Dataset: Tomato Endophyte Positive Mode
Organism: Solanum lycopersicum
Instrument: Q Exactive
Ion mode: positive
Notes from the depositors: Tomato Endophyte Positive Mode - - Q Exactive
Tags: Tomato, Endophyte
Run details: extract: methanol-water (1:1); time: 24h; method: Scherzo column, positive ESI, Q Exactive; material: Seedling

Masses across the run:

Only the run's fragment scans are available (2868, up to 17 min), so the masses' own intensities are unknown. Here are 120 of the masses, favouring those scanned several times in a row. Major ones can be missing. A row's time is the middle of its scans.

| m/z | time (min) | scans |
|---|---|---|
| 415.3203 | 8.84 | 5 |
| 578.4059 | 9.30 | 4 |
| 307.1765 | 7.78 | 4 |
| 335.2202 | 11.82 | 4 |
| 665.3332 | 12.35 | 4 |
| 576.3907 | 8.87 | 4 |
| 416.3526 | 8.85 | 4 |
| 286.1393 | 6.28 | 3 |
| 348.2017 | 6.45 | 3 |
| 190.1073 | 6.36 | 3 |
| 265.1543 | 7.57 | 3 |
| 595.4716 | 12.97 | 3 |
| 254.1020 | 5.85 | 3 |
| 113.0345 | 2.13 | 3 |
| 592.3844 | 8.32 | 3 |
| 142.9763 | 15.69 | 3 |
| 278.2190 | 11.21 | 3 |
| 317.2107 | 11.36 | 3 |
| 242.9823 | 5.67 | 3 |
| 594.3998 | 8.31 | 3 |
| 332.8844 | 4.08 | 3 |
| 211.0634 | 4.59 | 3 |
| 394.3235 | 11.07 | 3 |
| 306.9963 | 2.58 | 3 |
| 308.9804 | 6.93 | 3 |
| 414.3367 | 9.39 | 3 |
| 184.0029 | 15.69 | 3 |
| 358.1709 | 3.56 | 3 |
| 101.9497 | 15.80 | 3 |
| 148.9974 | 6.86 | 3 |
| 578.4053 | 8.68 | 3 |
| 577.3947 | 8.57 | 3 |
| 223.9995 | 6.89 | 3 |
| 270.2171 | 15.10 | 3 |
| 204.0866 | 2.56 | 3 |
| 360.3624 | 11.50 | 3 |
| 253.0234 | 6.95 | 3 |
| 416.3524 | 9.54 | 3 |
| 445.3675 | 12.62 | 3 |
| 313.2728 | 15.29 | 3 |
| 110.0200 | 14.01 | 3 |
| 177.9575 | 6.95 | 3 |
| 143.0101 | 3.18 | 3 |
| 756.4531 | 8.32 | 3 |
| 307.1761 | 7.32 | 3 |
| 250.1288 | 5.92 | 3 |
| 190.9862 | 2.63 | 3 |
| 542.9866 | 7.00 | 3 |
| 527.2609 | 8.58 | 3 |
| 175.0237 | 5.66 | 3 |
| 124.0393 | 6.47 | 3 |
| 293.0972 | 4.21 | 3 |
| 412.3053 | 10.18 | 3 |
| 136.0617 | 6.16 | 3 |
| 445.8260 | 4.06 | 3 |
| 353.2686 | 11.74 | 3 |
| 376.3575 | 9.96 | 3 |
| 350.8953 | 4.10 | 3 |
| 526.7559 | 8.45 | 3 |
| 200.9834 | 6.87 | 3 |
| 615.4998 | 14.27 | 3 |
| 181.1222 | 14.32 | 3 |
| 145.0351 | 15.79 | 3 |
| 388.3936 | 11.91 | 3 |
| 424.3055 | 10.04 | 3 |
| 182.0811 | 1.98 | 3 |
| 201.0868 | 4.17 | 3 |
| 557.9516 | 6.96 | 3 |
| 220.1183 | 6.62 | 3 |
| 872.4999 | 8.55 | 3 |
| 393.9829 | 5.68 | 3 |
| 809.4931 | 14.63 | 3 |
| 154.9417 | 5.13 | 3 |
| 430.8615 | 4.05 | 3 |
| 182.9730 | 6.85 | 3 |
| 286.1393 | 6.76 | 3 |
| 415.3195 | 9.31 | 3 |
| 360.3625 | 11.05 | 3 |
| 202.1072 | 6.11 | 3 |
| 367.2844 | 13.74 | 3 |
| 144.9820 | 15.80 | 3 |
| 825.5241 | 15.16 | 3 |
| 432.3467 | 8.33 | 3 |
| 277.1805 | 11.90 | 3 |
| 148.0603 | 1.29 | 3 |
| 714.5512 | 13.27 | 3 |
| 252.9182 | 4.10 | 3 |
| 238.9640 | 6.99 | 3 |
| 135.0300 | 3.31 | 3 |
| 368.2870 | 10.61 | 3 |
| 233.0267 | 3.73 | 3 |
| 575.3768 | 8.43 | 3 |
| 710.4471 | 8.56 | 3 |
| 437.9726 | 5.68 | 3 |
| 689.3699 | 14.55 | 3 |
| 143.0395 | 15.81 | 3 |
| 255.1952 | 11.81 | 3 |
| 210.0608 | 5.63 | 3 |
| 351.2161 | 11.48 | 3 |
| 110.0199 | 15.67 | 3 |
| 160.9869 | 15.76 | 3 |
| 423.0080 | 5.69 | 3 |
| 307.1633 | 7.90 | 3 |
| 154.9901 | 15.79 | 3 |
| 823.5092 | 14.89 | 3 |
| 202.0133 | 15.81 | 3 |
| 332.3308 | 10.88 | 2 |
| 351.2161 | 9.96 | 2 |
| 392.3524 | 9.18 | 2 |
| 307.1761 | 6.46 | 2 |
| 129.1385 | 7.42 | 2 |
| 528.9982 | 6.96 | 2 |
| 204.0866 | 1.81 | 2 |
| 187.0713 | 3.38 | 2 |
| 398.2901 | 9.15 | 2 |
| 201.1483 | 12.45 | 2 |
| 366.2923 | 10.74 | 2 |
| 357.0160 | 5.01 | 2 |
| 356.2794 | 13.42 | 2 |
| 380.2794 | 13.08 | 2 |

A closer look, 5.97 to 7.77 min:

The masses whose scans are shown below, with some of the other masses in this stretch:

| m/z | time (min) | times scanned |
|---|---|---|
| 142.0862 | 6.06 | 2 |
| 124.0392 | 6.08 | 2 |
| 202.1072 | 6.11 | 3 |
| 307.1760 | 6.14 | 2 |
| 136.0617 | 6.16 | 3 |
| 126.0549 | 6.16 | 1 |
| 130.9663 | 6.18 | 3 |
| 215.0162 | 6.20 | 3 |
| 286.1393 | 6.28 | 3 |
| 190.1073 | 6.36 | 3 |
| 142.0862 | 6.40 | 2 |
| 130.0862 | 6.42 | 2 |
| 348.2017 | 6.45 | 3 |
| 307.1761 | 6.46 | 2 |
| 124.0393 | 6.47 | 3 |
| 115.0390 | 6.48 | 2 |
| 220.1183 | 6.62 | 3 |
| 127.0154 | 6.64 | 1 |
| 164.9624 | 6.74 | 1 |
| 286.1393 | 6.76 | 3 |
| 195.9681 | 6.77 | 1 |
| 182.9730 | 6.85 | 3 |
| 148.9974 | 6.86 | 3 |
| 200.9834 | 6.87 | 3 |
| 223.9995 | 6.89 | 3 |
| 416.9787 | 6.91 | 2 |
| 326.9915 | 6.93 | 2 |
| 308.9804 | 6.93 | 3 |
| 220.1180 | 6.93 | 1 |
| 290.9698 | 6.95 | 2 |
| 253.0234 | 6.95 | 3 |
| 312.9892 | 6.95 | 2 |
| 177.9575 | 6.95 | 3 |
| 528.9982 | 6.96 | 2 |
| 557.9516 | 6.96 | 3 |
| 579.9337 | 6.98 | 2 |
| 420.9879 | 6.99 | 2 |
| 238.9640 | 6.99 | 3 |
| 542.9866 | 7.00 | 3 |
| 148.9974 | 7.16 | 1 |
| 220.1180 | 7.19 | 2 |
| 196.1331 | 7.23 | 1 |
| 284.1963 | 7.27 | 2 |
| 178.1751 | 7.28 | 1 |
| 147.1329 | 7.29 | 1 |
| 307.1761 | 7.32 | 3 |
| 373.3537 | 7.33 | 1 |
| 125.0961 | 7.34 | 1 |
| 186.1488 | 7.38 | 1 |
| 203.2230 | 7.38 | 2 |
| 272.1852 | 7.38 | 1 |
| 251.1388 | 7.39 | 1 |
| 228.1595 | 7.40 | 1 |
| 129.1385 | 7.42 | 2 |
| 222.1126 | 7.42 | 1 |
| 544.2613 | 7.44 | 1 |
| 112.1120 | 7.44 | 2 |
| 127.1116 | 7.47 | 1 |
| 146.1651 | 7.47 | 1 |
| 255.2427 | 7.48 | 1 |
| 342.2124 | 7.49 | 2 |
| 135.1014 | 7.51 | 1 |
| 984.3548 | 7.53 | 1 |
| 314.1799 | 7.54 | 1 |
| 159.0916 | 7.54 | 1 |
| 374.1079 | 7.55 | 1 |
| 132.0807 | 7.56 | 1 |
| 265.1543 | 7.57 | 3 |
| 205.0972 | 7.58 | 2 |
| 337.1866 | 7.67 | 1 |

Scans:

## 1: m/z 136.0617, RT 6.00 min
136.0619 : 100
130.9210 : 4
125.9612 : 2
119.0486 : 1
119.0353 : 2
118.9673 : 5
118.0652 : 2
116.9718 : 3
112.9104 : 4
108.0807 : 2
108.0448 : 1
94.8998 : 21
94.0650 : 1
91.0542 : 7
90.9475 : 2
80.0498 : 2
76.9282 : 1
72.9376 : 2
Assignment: The ion is C5H6N5+. May be an in-source fragment.

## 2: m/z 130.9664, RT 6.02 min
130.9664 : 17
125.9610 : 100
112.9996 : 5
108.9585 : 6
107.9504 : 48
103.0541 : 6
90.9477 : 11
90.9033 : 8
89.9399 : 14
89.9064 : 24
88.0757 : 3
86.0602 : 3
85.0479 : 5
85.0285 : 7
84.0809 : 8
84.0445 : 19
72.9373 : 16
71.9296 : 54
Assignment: Likely inorganic or metal-containing ion.

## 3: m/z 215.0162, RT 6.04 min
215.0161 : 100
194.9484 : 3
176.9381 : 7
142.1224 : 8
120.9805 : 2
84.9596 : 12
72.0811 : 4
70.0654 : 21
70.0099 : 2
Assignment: Not annotated.

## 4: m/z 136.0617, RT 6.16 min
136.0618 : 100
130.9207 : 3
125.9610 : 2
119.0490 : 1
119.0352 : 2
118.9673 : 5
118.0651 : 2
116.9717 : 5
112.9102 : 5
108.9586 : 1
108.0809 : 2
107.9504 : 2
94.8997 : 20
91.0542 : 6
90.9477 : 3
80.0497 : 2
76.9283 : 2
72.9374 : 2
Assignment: The ion is C5H6N5+.

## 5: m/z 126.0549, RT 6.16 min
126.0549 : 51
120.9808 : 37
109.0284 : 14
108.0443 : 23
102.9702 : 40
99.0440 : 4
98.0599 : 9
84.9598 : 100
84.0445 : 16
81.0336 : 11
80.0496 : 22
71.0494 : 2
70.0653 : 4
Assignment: C6H8NO2+; most likely C6H7NO2 as [M+H]+. No structure assigned. Much of the strong signal is not assigned to this ion.

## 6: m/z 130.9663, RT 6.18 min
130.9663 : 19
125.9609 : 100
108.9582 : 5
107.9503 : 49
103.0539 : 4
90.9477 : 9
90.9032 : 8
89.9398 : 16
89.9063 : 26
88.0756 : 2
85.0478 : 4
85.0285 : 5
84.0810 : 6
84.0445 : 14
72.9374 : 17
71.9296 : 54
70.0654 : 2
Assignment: Likely inorganic or metal-containing ion.

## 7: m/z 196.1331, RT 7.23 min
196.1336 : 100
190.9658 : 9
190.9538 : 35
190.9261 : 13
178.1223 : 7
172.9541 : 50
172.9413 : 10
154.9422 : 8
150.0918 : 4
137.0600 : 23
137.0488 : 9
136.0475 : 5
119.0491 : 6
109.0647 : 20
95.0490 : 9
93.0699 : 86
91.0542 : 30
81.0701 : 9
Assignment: The ion is C11H18NO2+.
Peaks: 196.1336 C11H18NO2+ precursor; 178.1223 C11H16NO+ loss of H2O; 150.0918 C9H12NO+ loss of C2H6O; 137.0600 C8H9O2+ loss of C3H9N; 119.0491 C8H7O+; 109.0647 C7H9O+ loss of C4H9NO; 95.0490 C6H7O+; 93.0699 C7H9+; 91.0542 C7H7+; 81.0701 C6H9+

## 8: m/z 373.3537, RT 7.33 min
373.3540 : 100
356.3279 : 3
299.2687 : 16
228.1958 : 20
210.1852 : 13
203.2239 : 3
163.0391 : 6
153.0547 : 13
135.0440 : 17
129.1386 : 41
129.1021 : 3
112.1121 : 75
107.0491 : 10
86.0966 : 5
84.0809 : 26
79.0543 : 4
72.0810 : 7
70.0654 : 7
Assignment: C20H45N4O2+; most likely C20H44N4O2 as [M+H]+. No structure assigned. Class: Fatty Acyls.
Candidates for C20H44N4O2 [M+H]+, with the chance of each: CCCCCC(O)CCCC(=O)NCCCNCCCCNCCCN (in silico): 0.09; CCCCCCC(O)CCC(=O)NCCCNCCCCNCCCN (in silico): 0.06; not listed: 0.85
Peaks: 373.3540 C20H45N4O2+ precursor; 356.3279 C20H42N3O2+ loss of NH3; 299.2687 C17H35N2O2+ loss of C3H10N2; 228.1958 C13H26NO2+; 203.2239 C10H27N4+; 135.0440 C8H7O2+; 129.1386 C7H17N2+; 129.1021 C6H13N2O+; 112.1121 C7H14N+; 107.0491 C7H7O+; 86.0966 C5H12N+; 84.0809 C5H10N+; 79.0543 C6H7+; 72.0810 C4H10N+; 70.0654 C4H8N+

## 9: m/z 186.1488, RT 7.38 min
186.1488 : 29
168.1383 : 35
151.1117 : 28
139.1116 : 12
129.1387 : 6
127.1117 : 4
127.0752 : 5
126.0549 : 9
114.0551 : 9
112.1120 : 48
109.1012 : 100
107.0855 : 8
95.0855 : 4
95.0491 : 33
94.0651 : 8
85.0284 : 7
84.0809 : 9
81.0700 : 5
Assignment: The ion is C10H20NO2+.
Peaks: 186.1488 C10H20NO2+ precursor; 168.1383 C10H18NO+ loss of H2O; 151.1117 C10H15O+ loss of H2O + NH3; 139.1116 C9H15O+ loss of CH5NO; 127.1117 C8H15O+ loss of C2H5NO; 127.0752 C7H11O2+ loss of C3H9N; 114.0551 C5H8NO2+ loss of C5H12; 112.1120 C7H14N+ loss of C3H6O2; 109.1012 C8H13+ loss of C2H7NO2; 107.0855 C8H11+; 95.0855 C7H11+ loss of C3H9NO2; 95.0491 C6H7O+; 94.0651 C6H8N+; 85.0284 C4H5O2+; 84.0809 C5H10N+; 81.0700 C6H9+

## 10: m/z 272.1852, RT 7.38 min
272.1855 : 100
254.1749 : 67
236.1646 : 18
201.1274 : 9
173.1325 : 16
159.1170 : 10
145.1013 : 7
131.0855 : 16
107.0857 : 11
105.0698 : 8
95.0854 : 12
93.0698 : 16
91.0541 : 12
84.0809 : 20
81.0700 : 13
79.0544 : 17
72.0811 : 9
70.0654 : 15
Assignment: The ion is C14H26NO4+.
Peaks: 272.1855 C14H26NO4+ precursor; 254.1749 C14H24NO3+ loss of H2O; 236.1646 C14H22NO2+ loss of 2 H2O; 201.1274 C14H17O+; 173.1325 C13H17+; 159.1170 C12H15+; 145.1013 C11H13+; 131.0855 C10H11+; 107.0857 C8H11+; 105.0698 C8H9+; 95.0854 C7H11+; 93.0698 C7H9+; 91.0541 C7H7+; 84.0809 C5H10N+; 81.0700 C6H9+; 79.0544 C6H7+; 72.0811 C4H10N+; 70.0654 C4H8N+

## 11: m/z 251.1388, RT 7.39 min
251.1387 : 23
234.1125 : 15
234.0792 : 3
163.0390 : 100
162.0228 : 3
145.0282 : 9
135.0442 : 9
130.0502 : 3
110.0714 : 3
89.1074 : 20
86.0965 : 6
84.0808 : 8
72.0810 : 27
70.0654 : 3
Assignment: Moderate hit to Caffeoyl putrescin, NCCCCNC(=O)C=Cc1ccc(O)c(O)c1; C13H18N2O3 as [M+H]+. The formula is firmer than the structure. (Phenylpropanoids and polyketides / Cinnamic acids and derivatives).
Peaks: 251.1387 C13H19N2O3+ precursor; 234.1125 C13H16NO3+ loss of NH3; 163.0390 C9H7O3+ loss of C4H12N2; 135.0442 C8H7O2+; 89.1074 C4H13N2+; 72.0810 C4H10N+; 70.0654 C4H8N+

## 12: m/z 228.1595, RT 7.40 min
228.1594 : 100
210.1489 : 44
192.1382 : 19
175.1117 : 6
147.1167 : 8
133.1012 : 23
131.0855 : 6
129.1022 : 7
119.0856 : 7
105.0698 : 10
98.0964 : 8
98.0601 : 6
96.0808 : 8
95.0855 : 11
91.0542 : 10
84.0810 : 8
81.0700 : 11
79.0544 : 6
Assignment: C12H22NO3+; most likely C12H21NO3 as [M+H]+. No structure assigned.
Peaks: 228.1594 C12H22NO3+ precursor; 210.1489 C12H20NO2+ loss of H2O; 192.1382 C12H18NO+ loss of 2 H2O; 175.1117 C12H15O+ loss of 2 H2O + NH3; 147.1167 C11H15+; 133.1012 C10H13+; 131.0855 C10H11+; 119.0856 C9H11+; 105.0698 C8H9+; 98.0964 C6H12N+; 98.0601 C5H8NO+; 96.0808 C6H10N+; 95.0855 C7H11+; 91.0542 C7H7+; 84.0810 C5H10N+; 81.0700 C6H9+; 79.0544 C6H7+

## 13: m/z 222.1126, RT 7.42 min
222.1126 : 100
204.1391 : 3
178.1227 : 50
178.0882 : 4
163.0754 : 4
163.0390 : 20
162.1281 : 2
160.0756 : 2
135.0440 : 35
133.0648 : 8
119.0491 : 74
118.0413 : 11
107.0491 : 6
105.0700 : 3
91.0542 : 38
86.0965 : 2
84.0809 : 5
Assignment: The ion is C12H16NO3+.
Peaks: 222.1126 C12H16NO3+ precursor; 178.1227 C11H16NO+ loss of CO2; 163.0754 C10H11O2+ loss of C2H5NO; 163.0390 C9H7O3+ loss of C3H9N; 135.0440 C8H7O2+ loss of C4H9NO; 133.0648 C9H9O+ loss of C3H7NO2; 119.0491 C8H7O+; 118.0413 C8H6O+•; 107.0491 C7H7O+; 105.0700 C8H9+; 91.0542 C7H7+; 84.0809 C5H10N+

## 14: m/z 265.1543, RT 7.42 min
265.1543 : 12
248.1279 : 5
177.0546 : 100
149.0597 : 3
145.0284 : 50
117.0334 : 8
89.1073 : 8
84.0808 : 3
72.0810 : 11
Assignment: C14H20N2O3, seen as [M+H]+. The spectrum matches Feruloylputrescine, COc1cc(C=CC(=O)NCCCCN)ccc1O (MSI level 2). Class: Cinnamic acids and derivatives.
Peaks: 265.1543 C14H21N2O3+ precursor; 248.1279 C14H18NO3+ loss of NH3; 177.0546 C10H9O3+ feruloyl acylium; 145.0284 C9H5O2+; 117.0334 C8H5O+; 89.1073 C4H13N2+ (*NCCCCN); 72.0810 C4H10N+ (*CCCCN)

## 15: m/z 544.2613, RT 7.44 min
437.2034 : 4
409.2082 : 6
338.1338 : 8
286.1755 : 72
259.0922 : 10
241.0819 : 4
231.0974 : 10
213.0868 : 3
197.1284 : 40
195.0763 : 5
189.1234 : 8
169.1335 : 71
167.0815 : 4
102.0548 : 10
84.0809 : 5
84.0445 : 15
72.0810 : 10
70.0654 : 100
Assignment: C23H38N5O10+; most likely C23H37N5O10 as [M+H]+. No structure assigned. Class: Polypeptides.
Candidates for C23H37N5O10 [M+H]+, with the chance of each: CC(NC(=O)C(NC(=O)C1CCCN1C(=O)C(CCC(=O)O)NC(=O)C(N)CCC(=O)O)C(C)C)C(=O)O (in silico): 0.12; not listed: 0.88
Peaks: 338.1338 C15H20N3O6+; 286.1755 C13H24N3O4+; 259.0922 C10H15N2O6+; 241.0819 C10H13N2O5+; 231.0974 C9H15N2O5+; 197.1284 C10H17N2O2+; 195.0763 C9H11N2O3+; 189.1234 C8H17N2O3+; 169.1335 C9H17N2O+; 102.0548 C4H8NO2+; 84.0809 C5H10N+; 84.0445 C4H6NO+; 72.0810 C4H10N+; 70.0654 C4H8N+

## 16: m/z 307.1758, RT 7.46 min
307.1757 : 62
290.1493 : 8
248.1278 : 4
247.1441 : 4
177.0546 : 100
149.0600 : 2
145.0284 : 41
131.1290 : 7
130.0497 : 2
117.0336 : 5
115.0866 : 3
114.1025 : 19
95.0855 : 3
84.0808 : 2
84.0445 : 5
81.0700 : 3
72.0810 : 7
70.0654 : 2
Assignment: Level 2: Feruloyl agmatine | C15H22N4O3 | [M+H]+ | COc1cc(C=CC(=O)NCCCCN=C(N)N)ccc1O. Class: Phenylpropanoids and polyketides / Cinnamic acids and derivatives.
Peaks: 307.1757 C15H23N4O3+ precursor; 177.0546 C10H9O3+ feruloyl acylium; 145.0284 C9H5O2+; 131.1290 C5H15N4+ (*NCCCCN=C(N)N); 114.1025 C5H12N3+ (*CCCCN=C(N)N); 72.0810 C4H10N+

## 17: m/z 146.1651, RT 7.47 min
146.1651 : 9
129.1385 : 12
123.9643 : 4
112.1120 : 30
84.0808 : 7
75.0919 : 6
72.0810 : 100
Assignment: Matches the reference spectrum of spermidine. Formula C7H19N3, ion [M+H]+, structure NCCCCNCCCN. Class: Organic nitrogen compounds > Organonitrogen compounds.
Peaks: 146.1651 C7H20N3+ precursor; 129.1385 C7H17N2+ loss of NH3; 75.0919 C3H11N2+ loss of C4H9N; 72.0810 C4H10N+ (*CCCCN)

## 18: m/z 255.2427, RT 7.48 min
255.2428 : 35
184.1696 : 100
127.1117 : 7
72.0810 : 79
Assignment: The ion is C15H31N2O+.
Candidates for C15H30N2O [M+H]+, with the chance of each: CCCCCCCC(=O)NCCCN1CCCC1 (in silico): 0.15; not listed: 0.85
Peaks: 255.2428 C15H31N2O+ precursor; 184.1696 C11H22NO+ loss of C4H9N; 127.1117 C8H15O+; 72.0810 C4H10N+

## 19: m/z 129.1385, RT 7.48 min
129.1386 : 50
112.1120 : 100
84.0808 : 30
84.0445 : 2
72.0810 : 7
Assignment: Elutes with scan 17, and together they fit one molecule, C7H19N3, as [M+H]+ there and [M+H-NH3]+ here. So this ion is probably C7H17N2+.
Peaks: 129.1386 C7H17N2+ precursor; 112.1120 C7H14N+ loss of NH3; 84.0808 C5H10N+ loss of C2H7N; 72.0810 C4H10N+ loss of C3H7N

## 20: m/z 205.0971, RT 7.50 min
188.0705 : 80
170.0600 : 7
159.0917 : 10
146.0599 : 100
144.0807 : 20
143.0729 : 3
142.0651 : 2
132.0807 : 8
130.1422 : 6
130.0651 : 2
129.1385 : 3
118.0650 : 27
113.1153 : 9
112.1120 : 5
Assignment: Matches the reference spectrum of Tryptophan. Formula C11H12N2O2, ion [M+H]+, structure c1(CC(N)C(=O)O)c[nH]c2ccccc12. Ambiguous: O=C(O)CNCc1c[nH]c2ccccc12 fits too. (Indoles and derivatives).
Peaks: 188.0705 C11H10NO2+ loss of NH3; 170.0600 C11H8NO+ loss of H2O + NH3; 159.0917 C10H11N2+ loss of CH2O2; 146.0599 C9H8NO+ loss of C2H5NO; 144.0807 C10H10N+ loss of CH3NO2; 142.0651 C10H8N+ loss of CH5NO2; 132.0807 C9H10N+ loss of C2H3NO2; 130.0651 C9H8N+ loss of C2H5NO2; 118.0650 C8H8N+ loss of C3H5NO2

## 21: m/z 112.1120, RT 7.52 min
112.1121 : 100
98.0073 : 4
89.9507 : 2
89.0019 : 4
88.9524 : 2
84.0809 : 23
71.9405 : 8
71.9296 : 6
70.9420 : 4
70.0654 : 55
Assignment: The ion is C7H14N+.
Peaks: 112.1121 C7H14N+ precursor; 84.0809 C5H10N+ loss of C2H4; 70.0654 C4H8N+ loss of C3H6

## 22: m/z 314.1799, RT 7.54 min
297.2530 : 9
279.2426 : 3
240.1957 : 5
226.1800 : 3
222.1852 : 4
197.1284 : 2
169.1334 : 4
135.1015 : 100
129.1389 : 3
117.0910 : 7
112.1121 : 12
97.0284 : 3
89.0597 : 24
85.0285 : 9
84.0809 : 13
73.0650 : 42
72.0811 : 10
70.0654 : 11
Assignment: C12H28NO8+; most likely C12H24O8 as [M+NH4]+. No structure assigned. Class: Organooxygen compounds.
Candidates for C12H24O8 [M+NH4]+, with the chance of each: CCOCCOCCOC1OC(CO)C(O)C(O)C1O (in silico): 0.18; not listed: 0.82
Peaks: 135.1015 C6H15O3+; 117.0910 C6H13O2+; 89.0597 C4H9O2+; 85.0285 C4H5O2+; 73.0650 C4H9O+

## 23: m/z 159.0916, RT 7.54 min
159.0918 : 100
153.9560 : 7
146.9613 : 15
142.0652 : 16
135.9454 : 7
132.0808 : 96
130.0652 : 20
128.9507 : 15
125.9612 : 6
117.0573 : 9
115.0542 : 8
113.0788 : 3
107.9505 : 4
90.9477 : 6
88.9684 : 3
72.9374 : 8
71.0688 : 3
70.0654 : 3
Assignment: The ion is C10H11N2+.
Peaks: 159.0918 C10H11N2+ precursor; 142.0652 C10H8N+ loss of NH3; 132.0808 C9H10N+ loss of HCN; 130.0652 C9H8N+ loss of CH3N; 115.0542 C9H7+ loss of CH4N2

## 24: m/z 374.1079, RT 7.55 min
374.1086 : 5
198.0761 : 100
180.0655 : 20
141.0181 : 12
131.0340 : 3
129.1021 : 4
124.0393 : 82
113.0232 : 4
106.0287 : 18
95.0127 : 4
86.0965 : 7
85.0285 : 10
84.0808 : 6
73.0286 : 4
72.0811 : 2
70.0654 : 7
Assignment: The ion is C15H20NO10+. Class: Organooxygen compounds.
Peaks: 374.1086 C15H20NO10+ precursor; 198.0761 C9H12NO4+; 180.0655 C9H10NO3+; 141.0181 C6H5O4+; 124.0393 C6H6NO2+; 106.0287 C6H4NO+; 86.0965 C5H12N+; 85.0285 C4H5O2+; 84.0808 C5H10N+; 70.0654 C4H8N+

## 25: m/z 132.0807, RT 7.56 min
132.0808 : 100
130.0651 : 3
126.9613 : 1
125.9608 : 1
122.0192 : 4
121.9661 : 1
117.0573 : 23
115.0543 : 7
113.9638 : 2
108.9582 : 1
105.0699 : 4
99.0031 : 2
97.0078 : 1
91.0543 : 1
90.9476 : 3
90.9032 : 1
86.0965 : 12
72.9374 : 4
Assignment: The ion is C9H10N+. Class: Indoles and derivatives.
Peaks: 132.0808 C9H10N+ precursor; 117.0573 C8H7N+•; 115.0543 C9H7+ loss of NH3; 105.0699 C8H9+ loss of HCN

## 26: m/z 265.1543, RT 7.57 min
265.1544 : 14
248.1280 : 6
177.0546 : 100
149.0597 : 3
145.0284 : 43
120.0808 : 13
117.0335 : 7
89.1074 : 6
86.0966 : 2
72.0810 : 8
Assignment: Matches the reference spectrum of Feruloylputrescine. Formula C14H20N2O3, ion [M+H]+, structure c1(OC)cc(C=CC(=O)NCCCCN)ccc1O. No standard was run, so an isomer is possible. Belongs to Phenylpropanoids and polyketides > Cinnamic acids and derivatives.
Peaks: 265.1544 C14H21N2O3+ precursor; 248.1280 C14H18NO3+ loss of NH3; 177.0546 C10H9O3+ feruloyl acylium; 145.0284 C9H5O2+; 117.0335 C8H5O+; 89.1074 C4H13N2+ (*NCCCCN); 72.0810 C4H10N+ (*CCCCN)

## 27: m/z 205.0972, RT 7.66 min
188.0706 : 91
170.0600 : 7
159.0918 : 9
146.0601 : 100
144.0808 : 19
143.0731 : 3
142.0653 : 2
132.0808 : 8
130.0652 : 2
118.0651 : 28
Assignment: [M+H]+ of Tryptophan (C11H12N2O2); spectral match. OC(=O)C(N)Cc1c[nH]c2ccccc12 Could also be O=C(O)CNCc1c[nH]c2ccccc12. Class: Organoheterocyclic compounds / Indoles and derivatives.
Peaks: 188.0706 C11H10NO2+ loss of NH3; 170.0600 C11H8NO+ loss of H2O + NH3; 159.0918 C10H11N2+ loss of CH2O2; 146.0601 C9H8NO+ loss of C2H5NO; 144.0808 C10H10N+ loss of CH3NO2; 142.0653 C10H8N+ loss of CH5NO2; 132.0808 C9H10N+ loss of C2H3NO2; 130.0652 C9H8N+ loss of C2H5NO2; 118.0651 C8H8N+ loss of C3H5NO2

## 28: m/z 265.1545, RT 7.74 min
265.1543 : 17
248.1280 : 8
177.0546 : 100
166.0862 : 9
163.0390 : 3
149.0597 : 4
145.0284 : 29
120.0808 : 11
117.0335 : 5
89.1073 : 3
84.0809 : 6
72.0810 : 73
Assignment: C14H20N2O3, [M+H]+: Feruloylputrescine or an isomer (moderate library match). COc1cc(C=CC(=O)NCCCCN)ccc1O. Compound class: Phenylpropanoids and polyketides / Cinnamic acids and derivatives.
Peaks: 265.1543 C14H21N2O3+ precursor; 248.1280 C14H18NO3+ loss of NH3; 177.0546 C10H9O3+ loss of C4H12N2; 145.0284 C9H5O2+; 117.0335 C8H5O+; 89.1073 C4H13N2+; 72.0810 C4H10N+

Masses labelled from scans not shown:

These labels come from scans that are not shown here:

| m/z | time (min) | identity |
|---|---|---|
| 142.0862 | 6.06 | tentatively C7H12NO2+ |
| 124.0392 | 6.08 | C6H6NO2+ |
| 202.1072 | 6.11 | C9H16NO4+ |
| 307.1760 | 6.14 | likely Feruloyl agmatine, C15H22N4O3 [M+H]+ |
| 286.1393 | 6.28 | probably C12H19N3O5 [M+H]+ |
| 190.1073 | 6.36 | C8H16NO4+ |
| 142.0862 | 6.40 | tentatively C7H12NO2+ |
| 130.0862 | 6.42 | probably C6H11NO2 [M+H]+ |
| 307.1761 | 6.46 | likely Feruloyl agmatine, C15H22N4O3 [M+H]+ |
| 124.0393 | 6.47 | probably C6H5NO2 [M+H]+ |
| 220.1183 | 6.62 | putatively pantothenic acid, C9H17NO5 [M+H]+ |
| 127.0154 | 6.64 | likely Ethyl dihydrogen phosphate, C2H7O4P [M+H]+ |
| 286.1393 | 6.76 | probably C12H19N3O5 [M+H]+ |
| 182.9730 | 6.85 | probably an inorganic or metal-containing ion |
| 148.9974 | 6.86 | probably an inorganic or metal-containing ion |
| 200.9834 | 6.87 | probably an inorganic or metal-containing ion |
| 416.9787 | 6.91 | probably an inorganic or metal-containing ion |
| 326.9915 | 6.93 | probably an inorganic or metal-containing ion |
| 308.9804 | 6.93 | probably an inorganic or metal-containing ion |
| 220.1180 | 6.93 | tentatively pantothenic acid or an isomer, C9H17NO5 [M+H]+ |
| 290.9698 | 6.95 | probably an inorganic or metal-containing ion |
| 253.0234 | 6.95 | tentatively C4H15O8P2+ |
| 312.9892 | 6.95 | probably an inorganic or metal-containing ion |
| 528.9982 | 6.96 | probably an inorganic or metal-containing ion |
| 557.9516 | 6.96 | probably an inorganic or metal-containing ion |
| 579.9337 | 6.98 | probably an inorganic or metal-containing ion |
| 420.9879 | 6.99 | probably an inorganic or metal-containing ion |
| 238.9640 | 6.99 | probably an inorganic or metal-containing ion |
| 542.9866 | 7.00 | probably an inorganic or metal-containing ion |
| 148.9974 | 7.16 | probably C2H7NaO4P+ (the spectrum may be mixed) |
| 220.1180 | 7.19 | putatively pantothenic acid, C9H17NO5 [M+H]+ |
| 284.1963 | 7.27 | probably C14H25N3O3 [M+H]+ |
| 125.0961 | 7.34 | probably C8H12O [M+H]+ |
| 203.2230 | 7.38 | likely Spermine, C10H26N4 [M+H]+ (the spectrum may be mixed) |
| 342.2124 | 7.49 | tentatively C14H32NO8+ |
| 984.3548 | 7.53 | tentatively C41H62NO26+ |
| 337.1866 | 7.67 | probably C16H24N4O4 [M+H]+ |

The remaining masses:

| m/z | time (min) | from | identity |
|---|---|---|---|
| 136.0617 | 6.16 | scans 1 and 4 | probably C5H6N5+ |
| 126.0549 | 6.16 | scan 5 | probably C6H7NO2 [M+H]+ (the spectrum may be mixed) |
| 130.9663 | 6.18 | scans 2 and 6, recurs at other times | probably an inorganic or metal-containing ion (perhaps background, or a peak's tail) |
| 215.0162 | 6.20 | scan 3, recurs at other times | unknown (perhaps background, or a peak's tail) |
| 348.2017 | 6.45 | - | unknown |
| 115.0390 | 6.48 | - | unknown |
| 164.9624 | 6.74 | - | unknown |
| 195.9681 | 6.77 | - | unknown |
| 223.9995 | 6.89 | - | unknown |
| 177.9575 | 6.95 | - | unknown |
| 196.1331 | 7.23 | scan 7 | C11H18NO2+ |
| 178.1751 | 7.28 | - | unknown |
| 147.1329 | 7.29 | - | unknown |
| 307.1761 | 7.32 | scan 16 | putatively Feruloyl agmatine, C15H22N4O3 [M+H]+ |
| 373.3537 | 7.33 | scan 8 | probably C20H44N4O2 [M+H]+ |
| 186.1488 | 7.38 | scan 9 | C10H20NO2+ |
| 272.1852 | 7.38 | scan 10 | C14H26NO4+ |
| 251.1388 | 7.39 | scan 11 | tentatively Caffeoyl putrescin or an isomer, C13H18N2O3 [M+H]+ |
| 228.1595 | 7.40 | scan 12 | probably C12H21NO3 [M+H]+ |
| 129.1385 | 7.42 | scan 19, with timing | probably [M+H-NH3]+ of the molecule that gives 146.1651 (putatively spermidine) |
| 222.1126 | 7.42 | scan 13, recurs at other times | C12H16NO3+ (perhaps background, or a peak's tail) |
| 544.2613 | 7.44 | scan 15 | probably C23H37N5O10 [M+H]+ |
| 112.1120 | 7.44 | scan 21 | C7H14N+ |
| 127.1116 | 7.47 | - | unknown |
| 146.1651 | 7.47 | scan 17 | putatively spermidine, C7H19N3 [M+H]+ |
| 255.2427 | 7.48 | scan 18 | C15H31N2O+ |
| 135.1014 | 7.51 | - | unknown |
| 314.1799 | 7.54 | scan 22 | probably C12H24O8 [M+NH4]+ |
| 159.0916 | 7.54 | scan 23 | C10H11N2+ |
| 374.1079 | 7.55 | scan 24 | C15H20NO10+ |
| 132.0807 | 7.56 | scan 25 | C9H10N+ |
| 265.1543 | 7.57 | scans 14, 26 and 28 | putatively Feruloylputrescine, C14H20N2O3 [M+H]+ |
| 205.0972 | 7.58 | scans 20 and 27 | putatively Tryptophan or an isomer, C11H12N2O2 [M+H]+ |

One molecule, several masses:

- At 7.47 min, 2 masses probably come from one molecule, putatively spermidine (C7H19N3): 146.1651 [M+H]+ and 129.1385 [M+H-NH3]+.